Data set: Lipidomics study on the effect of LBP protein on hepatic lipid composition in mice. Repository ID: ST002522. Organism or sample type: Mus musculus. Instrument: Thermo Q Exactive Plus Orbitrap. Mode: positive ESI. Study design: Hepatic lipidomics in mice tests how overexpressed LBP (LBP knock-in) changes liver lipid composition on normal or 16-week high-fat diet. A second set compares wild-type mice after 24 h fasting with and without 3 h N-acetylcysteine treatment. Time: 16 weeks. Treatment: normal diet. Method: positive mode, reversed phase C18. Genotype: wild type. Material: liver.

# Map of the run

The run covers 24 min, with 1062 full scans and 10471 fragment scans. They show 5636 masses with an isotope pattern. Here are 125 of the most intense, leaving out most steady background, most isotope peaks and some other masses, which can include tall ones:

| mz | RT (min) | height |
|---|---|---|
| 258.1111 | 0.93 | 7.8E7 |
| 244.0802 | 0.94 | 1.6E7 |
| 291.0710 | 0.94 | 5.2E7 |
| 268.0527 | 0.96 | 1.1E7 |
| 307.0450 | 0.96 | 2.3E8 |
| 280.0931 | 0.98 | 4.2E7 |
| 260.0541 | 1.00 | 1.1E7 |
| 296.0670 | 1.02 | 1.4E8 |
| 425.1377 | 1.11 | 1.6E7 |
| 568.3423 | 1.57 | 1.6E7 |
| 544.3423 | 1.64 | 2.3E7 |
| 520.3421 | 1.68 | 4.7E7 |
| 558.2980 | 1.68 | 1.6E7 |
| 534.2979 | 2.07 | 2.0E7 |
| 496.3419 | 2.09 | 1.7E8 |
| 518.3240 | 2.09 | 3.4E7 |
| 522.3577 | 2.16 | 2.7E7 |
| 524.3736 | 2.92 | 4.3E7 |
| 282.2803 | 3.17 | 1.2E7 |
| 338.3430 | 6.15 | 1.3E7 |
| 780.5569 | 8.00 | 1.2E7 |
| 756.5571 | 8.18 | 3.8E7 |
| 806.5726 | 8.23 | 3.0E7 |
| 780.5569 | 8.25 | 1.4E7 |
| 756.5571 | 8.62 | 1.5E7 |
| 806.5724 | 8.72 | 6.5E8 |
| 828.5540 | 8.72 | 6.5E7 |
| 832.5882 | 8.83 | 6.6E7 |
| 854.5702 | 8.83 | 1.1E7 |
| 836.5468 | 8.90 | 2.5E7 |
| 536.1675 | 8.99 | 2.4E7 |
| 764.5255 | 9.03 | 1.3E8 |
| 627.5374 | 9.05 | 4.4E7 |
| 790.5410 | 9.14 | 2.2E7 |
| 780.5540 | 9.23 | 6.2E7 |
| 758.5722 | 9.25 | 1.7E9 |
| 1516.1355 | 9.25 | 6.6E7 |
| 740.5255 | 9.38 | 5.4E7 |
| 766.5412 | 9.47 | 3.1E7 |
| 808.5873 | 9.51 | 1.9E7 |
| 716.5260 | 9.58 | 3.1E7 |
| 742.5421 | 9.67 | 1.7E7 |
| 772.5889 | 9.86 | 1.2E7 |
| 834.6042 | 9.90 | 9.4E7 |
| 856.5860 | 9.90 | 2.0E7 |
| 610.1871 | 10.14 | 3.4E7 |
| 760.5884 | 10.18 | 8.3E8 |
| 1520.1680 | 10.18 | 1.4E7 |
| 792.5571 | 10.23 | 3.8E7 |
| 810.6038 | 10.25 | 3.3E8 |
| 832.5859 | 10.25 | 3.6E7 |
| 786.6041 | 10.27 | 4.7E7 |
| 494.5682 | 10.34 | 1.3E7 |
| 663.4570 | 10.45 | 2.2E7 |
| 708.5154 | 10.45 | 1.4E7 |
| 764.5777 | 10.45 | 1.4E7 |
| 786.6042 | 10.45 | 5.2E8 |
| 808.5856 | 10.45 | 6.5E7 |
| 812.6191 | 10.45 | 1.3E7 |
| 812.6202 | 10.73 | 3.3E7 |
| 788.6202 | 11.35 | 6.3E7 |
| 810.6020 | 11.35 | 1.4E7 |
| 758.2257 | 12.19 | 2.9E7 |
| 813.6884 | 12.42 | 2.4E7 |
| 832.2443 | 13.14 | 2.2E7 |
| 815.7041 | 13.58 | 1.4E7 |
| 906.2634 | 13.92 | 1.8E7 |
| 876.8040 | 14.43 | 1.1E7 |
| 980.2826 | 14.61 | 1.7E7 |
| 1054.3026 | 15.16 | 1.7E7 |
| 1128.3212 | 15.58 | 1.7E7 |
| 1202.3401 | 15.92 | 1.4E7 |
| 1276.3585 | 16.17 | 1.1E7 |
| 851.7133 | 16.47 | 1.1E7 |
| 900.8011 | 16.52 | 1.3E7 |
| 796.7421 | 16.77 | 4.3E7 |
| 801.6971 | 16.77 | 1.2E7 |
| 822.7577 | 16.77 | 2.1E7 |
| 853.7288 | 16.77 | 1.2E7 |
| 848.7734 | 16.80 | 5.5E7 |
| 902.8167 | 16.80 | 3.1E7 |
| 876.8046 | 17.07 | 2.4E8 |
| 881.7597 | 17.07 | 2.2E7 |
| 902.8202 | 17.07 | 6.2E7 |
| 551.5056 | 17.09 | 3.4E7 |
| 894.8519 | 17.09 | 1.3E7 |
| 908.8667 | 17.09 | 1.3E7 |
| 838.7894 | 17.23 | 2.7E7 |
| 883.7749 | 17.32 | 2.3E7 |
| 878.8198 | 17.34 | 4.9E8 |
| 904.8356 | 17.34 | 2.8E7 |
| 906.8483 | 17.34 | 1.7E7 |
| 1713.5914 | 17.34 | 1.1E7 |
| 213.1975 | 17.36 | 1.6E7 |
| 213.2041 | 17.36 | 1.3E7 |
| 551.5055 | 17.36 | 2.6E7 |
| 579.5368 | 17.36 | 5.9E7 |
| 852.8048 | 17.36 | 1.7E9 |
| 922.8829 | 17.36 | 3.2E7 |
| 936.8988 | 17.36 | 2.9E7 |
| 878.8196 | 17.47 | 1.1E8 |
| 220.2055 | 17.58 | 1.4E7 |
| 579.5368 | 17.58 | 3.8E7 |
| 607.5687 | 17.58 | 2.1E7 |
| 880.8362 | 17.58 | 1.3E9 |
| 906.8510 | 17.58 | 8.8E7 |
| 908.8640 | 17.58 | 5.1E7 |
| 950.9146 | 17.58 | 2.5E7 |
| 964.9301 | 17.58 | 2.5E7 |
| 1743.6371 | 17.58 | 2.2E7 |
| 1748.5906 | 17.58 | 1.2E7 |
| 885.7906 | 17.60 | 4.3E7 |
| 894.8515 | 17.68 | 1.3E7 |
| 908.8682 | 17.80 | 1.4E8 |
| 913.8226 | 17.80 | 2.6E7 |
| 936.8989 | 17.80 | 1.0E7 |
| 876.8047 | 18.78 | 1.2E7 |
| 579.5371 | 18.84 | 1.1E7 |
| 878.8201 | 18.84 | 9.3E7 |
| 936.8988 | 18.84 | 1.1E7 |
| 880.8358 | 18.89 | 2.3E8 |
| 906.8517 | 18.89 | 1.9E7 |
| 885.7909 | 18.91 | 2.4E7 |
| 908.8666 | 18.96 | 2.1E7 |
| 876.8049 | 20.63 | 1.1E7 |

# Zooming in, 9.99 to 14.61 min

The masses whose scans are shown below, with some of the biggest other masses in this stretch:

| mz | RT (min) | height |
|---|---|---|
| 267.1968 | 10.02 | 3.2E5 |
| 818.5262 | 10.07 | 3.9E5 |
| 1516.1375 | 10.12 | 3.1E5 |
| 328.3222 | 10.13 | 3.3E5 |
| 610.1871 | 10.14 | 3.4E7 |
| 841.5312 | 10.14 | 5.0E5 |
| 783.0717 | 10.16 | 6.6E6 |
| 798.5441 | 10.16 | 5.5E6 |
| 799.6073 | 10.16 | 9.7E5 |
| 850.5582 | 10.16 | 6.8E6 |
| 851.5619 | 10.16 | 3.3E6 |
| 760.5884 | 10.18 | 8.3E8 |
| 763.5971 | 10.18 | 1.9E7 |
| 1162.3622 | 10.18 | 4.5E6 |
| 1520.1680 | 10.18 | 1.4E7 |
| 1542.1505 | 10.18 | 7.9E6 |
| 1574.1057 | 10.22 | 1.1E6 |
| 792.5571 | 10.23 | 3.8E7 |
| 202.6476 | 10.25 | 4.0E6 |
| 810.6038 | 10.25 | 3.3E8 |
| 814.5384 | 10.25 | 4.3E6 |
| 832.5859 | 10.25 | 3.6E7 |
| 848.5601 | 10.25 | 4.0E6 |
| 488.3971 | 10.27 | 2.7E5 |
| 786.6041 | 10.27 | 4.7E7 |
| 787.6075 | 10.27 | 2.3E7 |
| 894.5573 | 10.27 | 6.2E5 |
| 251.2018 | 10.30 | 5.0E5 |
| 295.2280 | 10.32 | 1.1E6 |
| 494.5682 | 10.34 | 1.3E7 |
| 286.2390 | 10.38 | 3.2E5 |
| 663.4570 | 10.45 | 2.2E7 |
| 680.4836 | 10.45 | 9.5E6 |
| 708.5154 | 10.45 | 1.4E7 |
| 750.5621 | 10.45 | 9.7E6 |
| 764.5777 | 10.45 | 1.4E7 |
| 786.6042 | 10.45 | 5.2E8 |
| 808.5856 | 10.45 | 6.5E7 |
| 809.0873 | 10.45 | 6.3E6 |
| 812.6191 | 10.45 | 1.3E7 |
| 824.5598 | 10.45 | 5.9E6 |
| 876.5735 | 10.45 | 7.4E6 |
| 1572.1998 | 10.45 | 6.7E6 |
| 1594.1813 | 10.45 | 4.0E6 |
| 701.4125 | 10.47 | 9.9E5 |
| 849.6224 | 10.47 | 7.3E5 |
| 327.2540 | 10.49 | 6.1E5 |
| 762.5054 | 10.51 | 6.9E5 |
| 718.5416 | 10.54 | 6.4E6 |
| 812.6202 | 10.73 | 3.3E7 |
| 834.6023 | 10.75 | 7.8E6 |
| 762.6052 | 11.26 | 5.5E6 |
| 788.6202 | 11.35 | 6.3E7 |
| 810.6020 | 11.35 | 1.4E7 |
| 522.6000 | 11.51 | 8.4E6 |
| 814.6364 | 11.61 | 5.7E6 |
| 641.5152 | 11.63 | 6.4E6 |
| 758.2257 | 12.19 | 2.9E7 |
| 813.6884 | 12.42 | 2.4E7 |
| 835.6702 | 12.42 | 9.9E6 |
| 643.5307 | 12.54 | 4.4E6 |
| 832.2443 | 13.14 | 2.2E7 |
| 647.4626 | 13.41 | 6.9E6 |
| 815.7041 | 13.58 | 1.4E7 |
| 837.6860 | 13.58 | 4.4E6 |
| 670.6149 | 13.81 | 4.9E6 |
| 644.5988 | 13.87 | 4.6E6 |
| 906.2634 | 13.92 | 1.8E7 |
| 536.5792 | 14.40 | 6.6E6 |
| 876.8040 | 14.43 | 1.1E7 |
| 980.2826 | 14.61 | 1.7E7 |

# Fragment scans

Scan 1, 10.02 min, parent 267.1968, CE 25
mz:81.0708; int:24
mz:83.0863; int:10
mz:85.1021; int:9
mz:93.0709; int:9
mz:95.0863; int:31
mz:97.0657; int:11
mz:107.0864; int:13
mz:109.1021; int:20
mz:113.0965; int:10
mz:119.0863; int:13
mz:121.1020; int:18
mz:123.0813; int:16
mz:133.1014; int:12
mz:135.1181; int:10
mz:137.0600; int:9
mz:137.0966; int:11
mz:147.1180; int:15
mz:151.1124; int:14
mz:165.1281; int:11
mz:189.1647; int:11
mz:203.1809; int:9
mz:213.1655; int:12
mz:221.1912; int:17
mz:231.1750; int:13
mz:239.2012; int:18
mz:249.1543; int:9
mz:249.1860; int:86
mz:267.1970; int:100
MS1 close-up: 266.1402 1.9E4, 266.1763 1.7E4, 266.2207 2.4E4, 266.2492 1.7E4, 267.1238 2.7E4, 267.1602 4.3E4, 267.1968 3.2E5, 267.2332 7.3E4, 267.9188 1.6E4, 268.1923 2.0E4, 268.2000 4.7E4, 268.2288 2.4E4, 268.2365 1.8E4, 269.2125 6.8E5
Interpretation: Composition C16H27O3+; not identified further.
Peaks:
  81.0708: C6H9+ loss of C10H18O3
  83.0863: C6H11+ loss of C10H16O3
  85.1021: C6H13+ loss of C10H14O3
  93.0709: C7H9+ loss of C9H18O3
  95.0863: C7H11+ loss of C9H16O3
  97.0657: C6H9O+ loss of C10H18O2
  107.0864: C8H11+ loss of C8H16O3
  109.1021: C8H13+ loss of C8H14O3
  113.0965: C7H13O+ loss of C9H14O2
  119.0863: C9H11+ loss of C7H16O3
  121.1020: C9H13+ loss of C7H14O3
  123.0813: C8H11O+ loss of C8H16O2
  133.1014: C10H13+ loss of C6H14O3
  135.1181: C10H15+ loss of C6H12O3
  137.0600: C8H9O2+ loss of C8H18O
  137.0966: C9H13O+ loss of C7H14O2
  147.1180: C11H15+ loss of C5H12O3
  151.1124: C10H15O+ loss of C6H12O2
  165.1281: C11H17O+ loss of C5H10O2
  189.1647: C14H21+ loss of C2H6O3
  203.1809: C15H23+ loss of CH2O2 + H2O
  213.1655: C16H21+ loss of 3 H2O
  221.1912: C15H25O+ loss of CH2O2
  267.1970: C16H27O3+ precursor

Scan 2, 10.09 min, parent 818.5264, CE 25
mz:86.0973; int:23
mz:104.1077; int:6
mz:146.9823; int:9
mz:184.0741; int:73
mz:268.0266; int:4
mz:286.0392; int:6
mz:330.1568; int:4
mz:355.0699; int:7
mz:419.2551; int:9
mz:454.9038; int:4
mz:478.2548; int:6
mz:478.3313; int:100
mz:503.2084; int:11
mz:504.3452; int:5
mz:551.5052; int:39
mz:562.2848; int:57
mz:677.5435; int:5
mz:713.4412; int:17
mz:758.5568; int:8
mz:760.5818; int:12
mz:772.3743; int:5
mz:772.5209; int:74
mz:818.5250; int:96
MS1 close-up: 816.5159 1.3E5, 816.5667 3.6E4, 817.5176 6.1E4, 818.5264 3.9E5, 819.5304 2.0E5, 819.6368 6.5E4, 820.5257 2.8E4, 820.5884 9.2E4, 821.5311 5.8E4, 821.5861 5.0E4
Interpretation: Fragments with one fitting formula: 104.1077 C5H14NO+, 86.0973 C5H12N+. No formula scored well. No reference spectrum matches.

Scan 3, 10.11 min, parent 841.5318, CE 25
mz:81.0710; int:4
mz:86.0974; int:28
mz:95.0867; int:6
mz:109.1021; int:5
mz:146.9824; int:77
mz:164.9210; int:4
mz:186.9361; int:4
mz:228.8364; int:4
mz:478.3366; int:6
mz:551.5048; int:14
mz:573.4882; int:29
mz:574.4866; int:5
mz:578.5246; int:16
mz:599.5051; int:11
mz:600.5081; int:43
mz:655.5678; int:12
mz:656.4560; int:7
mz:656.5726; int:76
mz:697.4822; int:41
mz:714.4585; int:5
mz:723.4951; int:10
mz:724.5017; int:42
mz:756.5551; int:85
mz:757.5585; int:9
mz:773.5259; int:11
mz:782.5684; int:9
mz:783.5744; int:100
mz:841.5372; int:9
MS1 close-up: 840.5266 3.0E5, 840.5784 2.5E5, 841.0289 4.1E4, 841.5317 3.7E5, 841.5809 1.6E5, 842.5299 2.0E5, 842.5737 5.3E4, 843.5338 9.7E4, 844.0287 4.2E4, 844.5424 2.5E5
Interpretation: Fragments with one fitting formula: 95.0867 C7H11+, 86.0974 C5H12N+. Possible markers: 86.0974 (leucine or isoleucine immonium). No formula scored well. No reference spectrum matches.

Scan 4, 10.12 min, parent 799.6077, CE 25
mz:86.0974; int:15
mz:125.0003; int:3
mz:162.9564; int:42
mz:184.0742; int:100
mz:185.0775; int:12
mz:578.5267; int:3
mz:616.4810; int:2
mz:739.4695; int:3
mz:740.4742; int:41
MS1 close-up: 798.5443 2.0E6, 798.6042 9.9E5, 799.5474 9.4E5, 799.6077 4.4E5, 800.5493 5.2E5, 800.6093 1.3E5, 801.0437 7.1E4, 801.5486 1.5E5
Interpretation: Best ion formula, uncertain: C45H85NO8P+. The spectrum may be mixed.

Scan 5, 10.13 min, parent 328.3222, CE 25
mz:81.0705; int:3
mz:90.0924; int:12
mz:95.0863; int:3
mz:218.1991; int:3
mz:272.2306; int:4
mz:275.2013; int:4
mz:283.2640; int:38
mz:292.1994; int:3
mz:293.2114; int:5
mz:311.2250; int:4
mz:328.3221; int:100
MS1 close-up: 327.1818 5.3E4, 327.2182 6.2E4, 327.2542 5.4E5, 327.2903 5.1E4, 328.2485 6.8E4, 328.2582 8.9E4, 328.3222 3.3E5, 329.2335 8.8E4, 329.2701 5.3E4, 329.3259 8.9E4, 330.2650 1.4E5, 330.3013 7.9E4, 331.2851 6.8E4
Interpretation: Best ion formula, uncertain: C20H42NO2+. The call may need more than this one scan.

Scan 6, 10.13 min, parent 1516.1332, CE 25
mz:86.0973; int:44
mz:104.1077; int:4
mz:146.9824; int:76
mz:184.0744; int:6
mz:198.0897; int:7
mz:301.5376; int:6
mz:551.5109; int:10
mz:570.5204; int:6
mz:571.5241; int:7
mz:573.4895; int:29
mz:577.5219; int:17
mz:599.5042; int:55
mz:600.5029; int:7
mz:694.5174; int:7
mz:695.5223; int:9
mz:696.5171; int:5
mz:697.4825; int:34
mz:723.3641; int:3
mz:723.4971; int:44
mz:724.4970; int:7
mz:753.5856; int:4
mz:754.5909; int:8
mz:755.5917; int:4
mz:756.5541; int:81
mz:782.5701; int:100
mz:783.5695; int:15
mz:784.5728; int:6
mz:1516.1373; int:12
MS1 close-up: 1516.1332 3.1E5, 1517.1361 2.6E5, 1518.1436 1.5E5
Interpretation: Best ion formula, uncertain: C84H161N2O16P2+. Another ion of the same compound would help confirm this. Much of the strong signal is not assigned to this ion.

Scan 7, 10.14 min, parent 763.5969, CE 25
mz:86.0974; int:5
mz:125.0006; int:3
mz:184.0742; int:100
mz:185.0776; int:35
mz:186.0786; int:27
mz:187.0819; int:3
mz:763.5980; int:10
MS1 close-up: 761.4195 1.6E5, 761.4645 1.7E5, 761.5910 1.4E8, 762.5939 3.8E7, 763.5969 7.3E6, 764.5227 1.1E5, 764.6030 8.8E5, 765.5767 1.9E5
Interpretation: Best ion formula, uncertain: C41H84N2O8P+.
Peaks:
  86.0974: C5H12N+
  184.0742: C5H15NO4P+
  763.5980: C41H84N2O8P+ precursor

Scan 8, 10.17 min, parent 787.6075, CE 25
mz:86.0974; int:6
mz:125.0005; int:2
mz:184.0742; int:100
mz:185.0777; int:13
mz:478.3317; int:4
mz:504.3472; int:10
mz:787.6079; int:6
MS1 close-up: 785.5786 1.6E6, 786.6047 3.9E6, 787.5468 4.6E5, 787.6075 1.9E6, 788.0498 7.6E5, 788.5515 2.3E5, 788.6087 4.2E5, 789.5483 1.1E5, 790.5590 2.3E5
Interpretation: Composition C44H85NO8P+; not identified further. Class: Glycerophospholipids. The selected precursor is its M+1 isotope peak.

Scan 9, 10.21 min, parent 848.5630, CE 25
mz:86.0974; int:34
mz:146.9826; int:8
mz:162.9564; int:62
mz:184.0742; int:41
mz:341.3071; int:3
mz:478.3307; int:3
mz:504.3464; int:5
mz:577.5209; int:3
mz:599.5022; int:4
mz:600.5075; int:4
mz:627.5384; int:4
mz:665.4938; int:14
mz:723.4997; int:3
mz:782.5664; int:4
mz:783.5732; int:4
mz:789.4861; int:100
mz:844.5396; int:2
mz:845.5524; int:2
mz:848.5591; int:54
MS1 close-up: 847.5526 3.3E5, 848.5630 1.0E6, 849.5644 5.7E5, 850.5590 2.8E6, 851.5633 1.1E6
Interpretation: Composition C46H84KNO8P+; not identified further. Class: Glycerophospholipids. Another ion of the same compound would help confirm this.
Peaks:
  86.0974: C5H12N+
  162.9564: C2H5KO4P+
  627.5384: C41H71O4+
  848.5591: C46H84KNO8P+ precursor

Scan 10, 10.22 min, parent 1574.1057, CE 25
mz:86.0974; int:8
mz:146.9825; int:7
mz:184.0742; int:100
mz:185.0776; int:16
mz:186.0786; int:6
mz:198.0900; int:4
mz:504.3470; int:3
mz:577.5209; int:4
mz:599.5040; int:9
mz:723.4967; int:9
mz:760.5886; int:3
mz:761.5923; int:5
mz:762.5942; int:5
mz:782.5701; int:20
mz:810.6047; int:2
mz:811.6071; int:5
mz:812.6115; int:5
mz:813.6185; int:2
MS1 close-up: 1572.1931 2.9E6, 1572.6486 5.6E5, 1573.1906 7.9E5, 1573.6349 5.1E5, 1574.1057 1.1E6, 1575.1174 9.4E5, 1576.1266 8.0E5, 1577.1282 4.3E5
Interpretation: A weak lead: PE O-40:7, C45H78NO7P, [2M+Na]+. Another ion of the same compound would help confirm this.
Peaks:
  86.0974: C5H12N+
  146.9825: C2H5NaO4P+

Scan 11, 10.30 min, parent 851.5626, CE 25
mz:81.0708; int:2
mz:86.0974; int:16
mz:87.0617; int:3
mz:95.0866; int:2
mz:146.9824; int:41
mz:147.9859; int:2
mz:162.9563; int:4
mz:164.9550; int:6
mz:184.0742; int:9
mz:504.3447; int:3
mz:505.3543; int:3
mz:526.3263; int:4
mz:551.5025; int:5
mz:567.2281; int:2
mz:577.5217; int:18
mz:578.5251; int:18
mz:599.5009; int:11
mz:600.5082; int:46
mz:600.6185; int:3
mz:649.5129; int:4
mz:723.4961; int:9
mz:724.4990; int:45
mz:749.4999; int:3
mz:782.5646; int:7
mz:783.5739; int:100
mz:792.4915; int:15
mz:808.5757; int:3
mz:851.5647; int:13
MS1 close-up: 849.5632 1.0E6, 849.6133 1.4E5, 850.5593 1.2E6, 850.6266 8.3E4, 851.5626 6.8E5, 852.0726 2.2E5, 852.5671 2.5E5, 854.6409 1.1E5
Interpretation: Neutral losses: C3H9N to 792.4915. Fragments with one fitting formula: 86.0974 C5H12N+. No formula scored well. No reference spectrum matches.

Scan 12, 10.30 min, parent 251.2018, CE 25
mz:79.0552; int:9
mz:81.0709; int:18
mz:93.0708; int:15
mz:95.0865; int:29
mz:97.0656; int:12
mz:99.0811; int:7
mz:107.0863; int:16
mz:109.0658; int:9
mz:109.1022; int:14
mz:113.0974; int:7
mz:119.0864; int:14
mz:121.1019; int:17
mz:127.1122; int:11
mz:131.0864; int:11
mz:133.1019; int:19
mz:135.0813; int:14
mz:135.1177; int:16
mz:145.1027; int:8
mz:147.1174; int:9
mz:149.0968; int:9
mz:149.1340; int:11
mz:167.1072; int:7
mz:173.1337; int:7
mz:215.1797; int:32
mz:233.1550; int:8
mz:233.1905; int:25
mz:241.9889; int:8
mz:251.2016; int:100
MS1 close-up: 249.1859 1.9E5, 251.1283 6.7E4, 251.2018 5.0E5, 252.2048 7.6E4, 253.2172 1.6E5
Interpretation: Composition C16H27O2+; not identified further.
Peaks:
  79.0552: C6H7+ loss of C10H20O2
  81.0709: C6H9+ loss of C10H18O2
  93.0708: C7H9+ loss of C9H18O2
  95.0865: C7H11+ loss of C9H16O2
  97.0656: C6H9O+ loss of C10H18O
  99.0811: C6H11O+ loss of C10H16O
  107.0863: C8H11+ loss of C8H16O2
  109.0658: C7H9O+ loss of C9H18O
  109.1022: C8H13+ loss of C8H14O2
  113.0974: C7H13O+ loss of C9H14O
  119.0864: C9H11+ loss of C7H16O2
  121.1019: C9H13+ loss of C7H14O2
  127.1122: C8H15O+ loss of C8H12O
  131.0864: C10H11+
  133.1019: C10H13+ loss of C6H14O2
  135.0813: C9H11O+ loss of C7H16O
  135.1177: C10H15+ loss of C6H12O2
  147.1174: C11H15+ loss of C5H12O2
  149.0968: C10H13O+ loss of C6H14O
  149.1340: C11H17+ loss of C5H10O2
  167.1072: C10H15O2+ loss of C6H12
  173.1337: C13H17+
  251.2016: C16H27O2+ precursor

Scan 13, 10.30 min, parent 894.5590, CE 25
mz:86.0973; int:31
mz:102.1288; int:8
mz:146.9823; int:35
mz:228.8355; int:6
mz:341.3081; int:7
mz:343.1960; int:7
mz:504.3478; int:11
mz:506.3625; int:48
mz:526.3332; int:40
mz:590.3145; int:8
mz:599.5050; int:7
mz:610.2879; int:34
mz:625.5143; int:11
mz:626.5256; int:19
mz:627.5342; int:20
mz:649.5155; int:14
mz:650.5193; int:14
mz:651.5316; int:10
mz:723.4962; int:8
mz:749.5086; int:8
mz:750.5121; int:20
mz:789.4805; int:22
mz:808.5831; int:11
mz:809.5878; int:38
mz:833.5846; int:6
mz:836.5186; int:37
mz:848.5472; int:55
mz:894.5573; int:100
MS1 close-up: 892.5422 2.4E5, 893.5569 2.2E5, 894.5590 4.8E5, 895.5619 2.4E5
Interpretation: Fragments with one fitting formula: 102.1288 C6H16N+, 86.0973 C5H12N+. No formula scored well. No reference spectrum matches.

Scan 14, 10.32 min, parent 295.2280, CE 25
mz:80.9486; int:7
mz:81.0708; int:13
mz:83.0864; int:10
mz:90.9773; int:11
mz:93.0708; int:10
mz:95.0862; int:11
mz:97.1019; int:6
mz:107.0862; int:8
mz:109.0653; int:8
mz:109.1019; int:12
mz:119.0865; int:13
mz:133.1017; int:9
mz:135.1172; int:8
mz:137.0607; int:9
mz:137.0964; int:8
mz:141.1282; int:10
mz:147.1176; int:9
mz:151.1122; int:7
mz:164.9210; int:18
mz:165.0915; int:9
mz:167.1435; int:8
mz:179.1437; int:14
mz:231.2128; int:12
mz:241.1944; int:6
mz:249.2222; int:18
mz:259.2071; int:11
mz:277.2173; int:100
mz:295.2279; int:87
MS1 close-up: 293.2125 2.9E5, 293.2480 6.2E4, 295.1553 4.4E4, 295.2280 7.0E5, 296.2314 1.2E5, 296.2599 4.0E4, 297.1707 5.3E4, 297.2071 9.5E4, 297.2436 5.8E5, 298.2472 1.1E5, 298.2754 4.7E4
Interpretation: Composition C18H31O3+; not identified further.

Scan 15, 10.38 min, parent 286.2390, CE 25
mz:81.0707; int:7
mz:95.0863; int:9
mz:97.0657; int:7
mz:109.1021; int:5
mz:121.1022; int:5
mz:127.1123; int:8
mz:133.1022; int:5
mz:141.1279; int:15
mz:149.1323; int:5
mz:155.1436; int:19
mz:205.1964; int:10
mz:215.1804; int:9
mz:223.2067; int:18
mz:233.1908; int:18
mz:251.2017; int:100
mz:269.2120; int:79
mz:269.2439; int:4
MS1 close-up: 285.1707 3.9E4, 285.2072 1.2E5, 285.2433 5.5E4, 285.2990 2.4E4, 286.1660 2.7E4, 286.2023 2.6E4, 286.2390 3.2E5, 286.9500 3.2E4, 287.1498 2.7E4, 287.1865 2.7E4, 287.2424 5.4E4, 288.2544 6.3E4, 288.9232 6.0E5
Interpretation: Likely formula C16H28O3 ([M+NH4]+, ion C16H32NO3+).

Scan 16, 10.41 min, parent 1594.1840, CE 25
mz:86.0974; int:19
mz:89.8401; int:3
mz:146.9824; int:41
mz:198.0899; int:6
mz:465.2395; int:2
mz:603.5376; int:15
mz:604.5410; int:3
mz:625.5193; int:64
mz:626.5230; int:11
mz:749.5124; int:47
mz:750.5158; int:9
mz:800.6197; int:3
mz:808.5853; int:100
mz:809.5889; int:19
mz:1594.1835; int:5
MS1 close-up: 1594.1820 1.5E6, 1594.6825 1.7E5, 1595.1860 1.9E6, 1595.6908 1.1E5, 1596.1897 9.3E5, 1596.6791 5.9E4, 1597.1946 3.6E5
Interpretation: Best ion formula, uncertain: C88H168N2NaO16P2+. Another ion of the same compound would help confirm this. Much of the strong signal is not assigned to this ion.

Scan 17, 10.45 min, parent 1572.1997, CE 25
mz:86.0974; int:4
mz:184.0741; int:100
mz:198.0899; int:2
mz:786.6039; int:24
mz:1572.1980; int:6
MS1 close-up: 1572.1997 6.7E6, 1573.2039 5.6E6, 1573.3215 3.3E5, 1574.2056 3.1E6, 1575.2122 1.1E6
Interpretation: Lipid PC 36:2 (C44H84NO8P, [2M+H]+); chains and positions are not fixed. Another ion of the same compound would help confirm this.
Peaks:
  184.0741: C5H15NO4P+
  1572.1980: C88H169N2O16P2+ precursor

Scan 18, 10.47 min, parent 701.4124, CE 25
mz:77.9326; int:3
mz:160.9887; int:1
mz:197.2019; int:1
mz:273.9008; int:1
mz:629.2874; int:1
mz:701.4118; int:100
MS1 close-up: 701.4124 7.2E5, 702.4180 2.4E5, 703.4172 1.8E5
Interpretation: Composition C42H63KO4P+; not identified further. Another ion of the same compound would help confirm this.

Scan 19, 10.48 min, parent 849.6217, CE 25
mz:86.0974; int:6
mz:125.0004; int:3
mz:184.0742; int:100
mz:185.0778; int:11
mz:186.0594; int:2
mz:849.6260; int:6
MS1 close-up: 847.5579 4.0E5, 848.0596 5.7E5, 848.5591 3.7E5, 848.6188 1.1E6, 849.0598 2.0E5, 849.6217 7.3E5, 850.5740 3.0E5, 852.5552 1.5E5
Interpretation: Best ion formula, uncertain: C49H87NO8P+.

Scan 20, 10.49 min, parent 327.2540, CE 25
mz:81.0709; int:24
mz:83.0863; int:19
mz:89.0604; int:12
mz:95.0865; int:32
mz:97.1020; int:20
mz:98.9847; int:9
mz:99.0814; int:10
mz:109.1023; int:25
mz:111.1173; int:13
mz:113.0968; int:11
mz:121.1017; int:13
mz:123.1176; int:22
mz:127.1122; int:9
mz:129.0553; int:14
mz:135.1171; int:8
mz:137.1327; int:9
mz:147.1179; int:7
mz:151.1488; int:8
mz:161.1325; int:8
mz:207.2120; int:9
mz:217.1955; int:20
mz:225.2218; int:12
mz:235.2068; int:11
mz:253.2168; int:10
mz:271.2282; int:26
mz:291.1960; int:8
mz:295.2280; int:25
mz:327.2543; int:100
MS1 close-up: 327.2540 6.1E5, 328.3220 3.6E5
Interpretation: Composition C19H35O4+; not identified further. A better scan would help confirm this.
Peaks:
  81.0709: C6H9+
  83.0863: C6H11+
  95.0865: C7H11+
  97.1020: C7H13+
  99.0814: C6H11O+
  109.1023: C8H13+
  111.1173: C8H15+
  113.0968: C7H13O+
  121.1017: C9H13+
  123.1176: C9H15+
  127.1122: C8H15O+
  129.0553: C6H9O3+ loss of C13H26O
  135.1171: C10H15+ loss of C9H20O4
  137.1327: C10H17+ loss of C9H18O4
  147.1179: C11H15+
  151.1488: C11H19+ loss of C8H16O4
  207.2120: C15H27+ loss of C4H8O4
  235.2068: C16H27O+ loss of C3H8O3
  271.2282: C16H31O3+ loss of C3H4O
  327.2543: C19H35O4+ precursor

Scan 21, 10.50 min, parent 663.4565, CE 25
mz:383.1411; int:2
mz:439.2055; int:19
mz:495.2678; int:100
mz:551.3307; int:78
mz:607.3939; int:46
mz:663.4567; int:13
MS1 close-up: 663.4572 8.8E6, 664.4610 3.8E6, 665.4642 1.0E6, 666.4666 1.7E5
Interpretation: Elutes with scan 18, and together they fit one molecule, C42H63O4P, as [M+K]+ there and [M+H]+ here. That would make the ion C42H64O4P+.

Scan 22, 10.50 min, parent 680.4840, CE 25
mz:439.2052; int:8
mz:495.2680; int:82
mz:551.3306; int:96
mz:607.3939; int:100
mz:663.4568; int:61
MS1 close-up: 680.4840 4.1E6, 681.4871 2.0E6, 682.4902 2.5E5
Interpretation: Appears at about the same time as scan 18, and the two masses fit one molecule, C42H63O4P, as [M+K]+ there and [M+NH4]+ here. So this ion is probably C42H67NO4P+.

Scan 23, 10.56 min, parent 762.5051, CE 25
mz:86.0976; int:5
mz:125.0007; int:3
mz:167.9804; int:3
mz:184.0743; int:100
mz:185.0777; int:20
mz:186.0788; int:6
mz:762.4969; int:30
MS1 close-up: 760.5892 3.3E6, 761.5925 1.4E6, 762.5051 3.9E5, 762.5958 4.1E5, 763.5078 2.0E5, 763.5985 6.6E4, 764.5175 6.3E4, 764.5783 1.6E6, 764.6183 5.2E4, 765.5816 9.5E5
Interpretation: Best ion formula, uncertain: C41H74NNaO8P+. The spectrum may be mixed.
Peaks:
  86.0976: C5H12N+

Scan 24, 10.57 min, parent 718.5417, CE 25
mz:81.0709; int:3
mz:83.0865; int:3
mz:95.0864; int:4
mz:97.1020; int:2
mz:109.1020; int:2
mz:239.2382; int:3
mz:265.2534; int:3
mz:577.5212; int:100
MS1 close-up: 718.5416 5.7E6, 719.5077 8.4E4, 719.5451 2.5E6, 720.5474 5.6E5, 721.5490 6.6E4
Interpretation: PE 34:1, C39H76NO8P, [M+H]+; phosphatidylethanolamine by its class-specific fragments.

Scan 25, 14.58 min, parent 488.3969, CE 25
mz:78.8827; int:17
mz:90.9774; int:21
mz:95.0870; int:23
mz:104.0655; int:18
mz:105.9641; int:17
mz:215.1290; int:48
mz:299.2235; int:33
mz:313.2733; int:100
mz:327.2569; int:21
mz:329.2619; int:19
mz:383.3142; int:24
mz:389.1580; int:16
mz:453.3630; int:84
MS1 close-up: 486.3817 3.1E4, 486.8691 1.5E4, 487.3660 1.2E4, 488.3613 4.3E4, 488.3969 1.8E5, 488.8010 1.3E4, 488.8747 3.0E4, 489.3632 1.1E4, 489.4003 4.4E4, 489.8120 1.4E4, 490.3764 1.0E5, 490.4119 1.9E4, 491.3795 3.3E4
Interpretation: Composition C27H54NO6+; not identified further. A better scan would help confirm this.

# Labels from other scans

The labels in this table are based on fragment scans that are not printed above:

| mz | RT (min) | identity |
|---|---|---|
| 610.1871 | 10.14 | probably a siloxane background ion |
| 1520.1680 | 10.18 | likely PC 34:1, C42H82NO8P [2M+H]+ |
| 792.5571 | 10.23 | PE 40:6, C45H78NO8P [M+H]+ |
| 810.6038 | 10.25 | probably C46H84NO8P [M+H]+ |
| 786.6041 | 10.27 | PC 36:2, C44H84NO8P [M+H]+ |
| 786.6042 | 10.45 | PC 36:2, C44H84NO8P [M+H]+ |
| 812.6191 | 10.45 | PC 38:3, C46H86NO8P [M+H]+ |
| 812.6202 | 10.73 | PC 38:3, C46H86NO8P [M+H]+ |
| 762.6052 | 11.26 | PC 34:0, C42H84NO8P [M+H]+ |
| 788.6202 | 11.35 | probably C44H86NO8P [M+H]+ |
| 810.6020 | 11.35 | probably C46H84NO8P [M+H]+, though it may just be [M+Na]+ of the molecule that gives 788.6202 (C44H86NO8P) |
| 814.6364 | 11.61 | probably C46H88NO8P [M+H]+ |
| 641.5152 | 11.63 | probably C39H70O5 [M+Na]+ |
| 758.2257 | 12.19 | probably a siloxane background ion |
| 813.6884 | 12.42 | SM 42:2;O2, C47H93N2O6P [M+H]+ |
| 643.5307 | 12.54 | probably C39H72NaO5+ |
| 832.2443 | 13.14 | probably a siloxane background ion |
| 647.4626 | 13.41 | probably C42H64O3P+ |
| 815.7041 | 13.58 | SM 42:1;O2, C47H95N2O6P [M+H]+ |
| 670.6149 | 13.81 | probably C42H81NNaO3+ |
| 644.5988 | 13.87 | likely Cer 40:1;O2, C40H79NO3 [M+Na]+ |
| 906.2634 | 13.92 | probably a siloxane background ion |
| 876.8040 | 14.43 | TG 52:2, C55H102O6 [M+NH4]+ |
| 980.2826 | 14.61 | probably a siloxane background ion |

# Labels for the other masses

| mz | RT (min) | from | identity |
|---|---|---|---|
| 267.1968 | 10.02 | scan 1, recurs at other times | C16H27O3+ (perhaps background, or a peak's tail) |
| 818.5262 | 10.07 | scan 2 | not assigned |
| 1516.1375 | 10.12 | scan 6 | tentatively C84H161N2O16P2+ (the spectrum may be mixed) |
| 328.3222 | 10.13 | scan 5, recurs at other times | tentatively C20H42NO2+ (perhaps background, or a peak's tail) |
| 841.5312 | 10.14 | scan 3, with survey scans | probably an isotope peak of 840.5288 |
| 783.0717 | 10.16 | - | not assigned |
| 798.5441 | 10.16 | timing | probably [M+K]+ of the molecule that gives 1520.1680 (likely PC 34:1) |
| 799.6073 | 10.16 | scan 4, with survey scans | probably an isotope peak of 798.6043 |
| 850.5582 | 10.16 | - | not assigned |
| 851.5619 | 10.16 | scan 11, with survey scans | probably an isotope peak of 850.5582 |
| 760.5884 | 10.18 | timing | probably [M+H]+ of the molecule that gives 1520.1680 (likely PC 34:1) |
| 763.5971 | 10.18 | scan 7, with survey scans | probably an isotope peak of 760.5884, and not the ion that its scan alone suggests |
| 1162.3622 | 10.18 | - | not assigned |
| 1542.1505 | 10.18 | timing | probably [2M+Na]+ of the molecule that gives 1520.1680 (likely PC 34:1) |
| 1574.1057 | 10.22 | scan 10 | tentatively PE O-40:7, C45H78NO7P [2M+Na]+ |
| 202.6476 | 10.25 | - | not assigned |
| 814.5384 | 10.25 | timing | probably [M+Na]+ of the molecule that gives 792.5571 (PE 40:6) |
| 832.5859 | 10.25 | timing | probably [M+Na]+ of the molecule that gives 810.6038 (C46H84NO8P) |
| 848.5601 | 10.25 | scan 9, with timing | probably [M+K]+ of the molecule that gives 810.6038 (C46H84NO8P) |
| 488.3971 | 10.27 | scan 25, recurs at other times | probably C27H54NO6+ (perhaps background, or a peak's tail) |
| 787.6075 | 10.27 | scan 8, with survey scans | probably an isotope peak of 786.6041 |
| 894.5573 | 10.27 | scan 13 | not assigned |
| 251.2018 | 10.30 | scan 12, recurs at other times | C16H27O2+ (perhaps background, or a peak's tail) |
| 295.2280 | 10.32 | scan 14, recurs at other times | probably C18H31O3+ (perhaps background, or a peak's tail) |
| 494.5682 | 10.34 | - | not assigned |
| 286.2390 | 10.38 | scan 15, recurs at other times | probably C16H28O3 [M+NH4]+ (perhaps background, or a peak's tail) |
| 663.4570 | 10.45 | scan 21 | probably C42H64O4P+, which with 680.4836 and 701.4125 fits [M+H]+ of C42H63O4P |
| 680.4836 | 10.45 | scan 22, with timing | probably [M+NH4]+ of the molecule that gives 663.4570 (C42H63O4P) |
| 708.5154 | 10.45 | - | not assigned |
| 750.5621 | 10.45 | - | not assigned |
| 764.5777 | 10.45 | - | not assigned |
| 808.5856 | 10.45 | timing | probably [M+Na]+ of the molecule that gives 786.6042 (PC 36:2) |
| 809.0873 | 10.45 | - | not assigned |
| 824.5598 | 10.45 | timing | probably [M+K]+ of the molecule that gives 786.6042 (PC 36:2) |
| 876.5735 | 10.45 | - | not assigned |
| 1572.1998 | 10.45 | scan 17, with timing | probably [2M+H]+ of the molecule that gives 786.6042 (PC 36:2) |
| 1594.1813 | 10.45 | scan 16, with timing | probably [2M+Na]+ of the molecule that gives 786.6042 (PC 36:2) |
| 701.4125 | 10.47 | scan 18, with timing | probably [M+K]+ of the molecule that gives 663.4570 (C42H63O4P) |
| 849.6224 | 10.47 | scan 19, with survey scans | probably an isotope peak of 848.6187 |
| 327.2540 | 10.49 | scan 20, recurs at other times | probably C19H35O4+ (perhaps background, or a peak's tail) |
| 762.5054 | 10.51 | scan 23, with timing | tentatively C41H74NNaO8P+ (the spectrum may be mixed), though it may just be [M+2Na-H]+ of the molecule that gives 718.5416 (PE 34:1) |
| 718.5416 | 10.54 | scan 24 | PE 34:1, C39H76NO8P [M+H]+ |
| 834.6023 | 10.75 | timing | probably [M+Na]+ of the molecule that gives 812.6202 (PC 38:3) |
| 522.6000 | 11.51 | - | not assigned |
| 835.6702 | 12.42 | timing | probably [M+Na]+ of the molecule that gives 813.6884 (SM 42:2;O2) |
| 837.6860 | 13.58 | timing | probably [M+Na]+ of the molecule that gives 815.7041 (SM 42:1;O2) |
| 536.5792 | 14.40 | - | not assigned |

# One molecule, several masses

- At 10.18 min, 4 masses probably come from one molecule, likely PC 34:1 (C42H82NO8P): 1520.1680 [2M+H]+, 760.5884 [M+H]+, 798.5441 [M+K]+ and 1542.1505 [2M+Na]+.
- At 10.23 min, 2 masses probably come from one molecule, PE 40:6 (C45H78NO8P): 792.5571 [M+H]+ and 814.5384 [M+Na]+.
- At 10.25 min, 3 masses probably come from one molecule, C46H84NO8P: 810.6038 [M+H]+, 832.5859 [M+Na]+ and 848.5601 [M+K]+.
- At 10.45 min, 5 masses probably come from one molecule, PC 36:2 (C44H84NO8P): 786.6042 [M+H]+, 808.5856 [M+Na]+, 824.5598 [M+K]+, 1572.1998 [2M+H]+ and 1594.1813 [2M+Na]+.
- At 10.45 min, 3 masses probably come from one molecule, C42H63O4P: 663.4570 [M+H]+, 680.4836 [M+NH4]+ and 701.4125 [M+K]+.
- At 10.73 min, 2 masses probably come from one molecule, PC 38:3 (C46H86NO8P): 812.6202 [M+H]+ and 834.6023 [M+Na]+.
- At 12.42 min, 2 masses probably come from one molecule, SM 42:2;O2 (C47H93N2O6P): 813.6884 [M+H]+ and 835.6702 [M+Na]+.
- At 13.58 min, 2 masses probably come from one molecule, SM 42:1;O2 (C47H95N2O6P): 815.7041 [M+H]+ and 837.6860 [M+Na]+.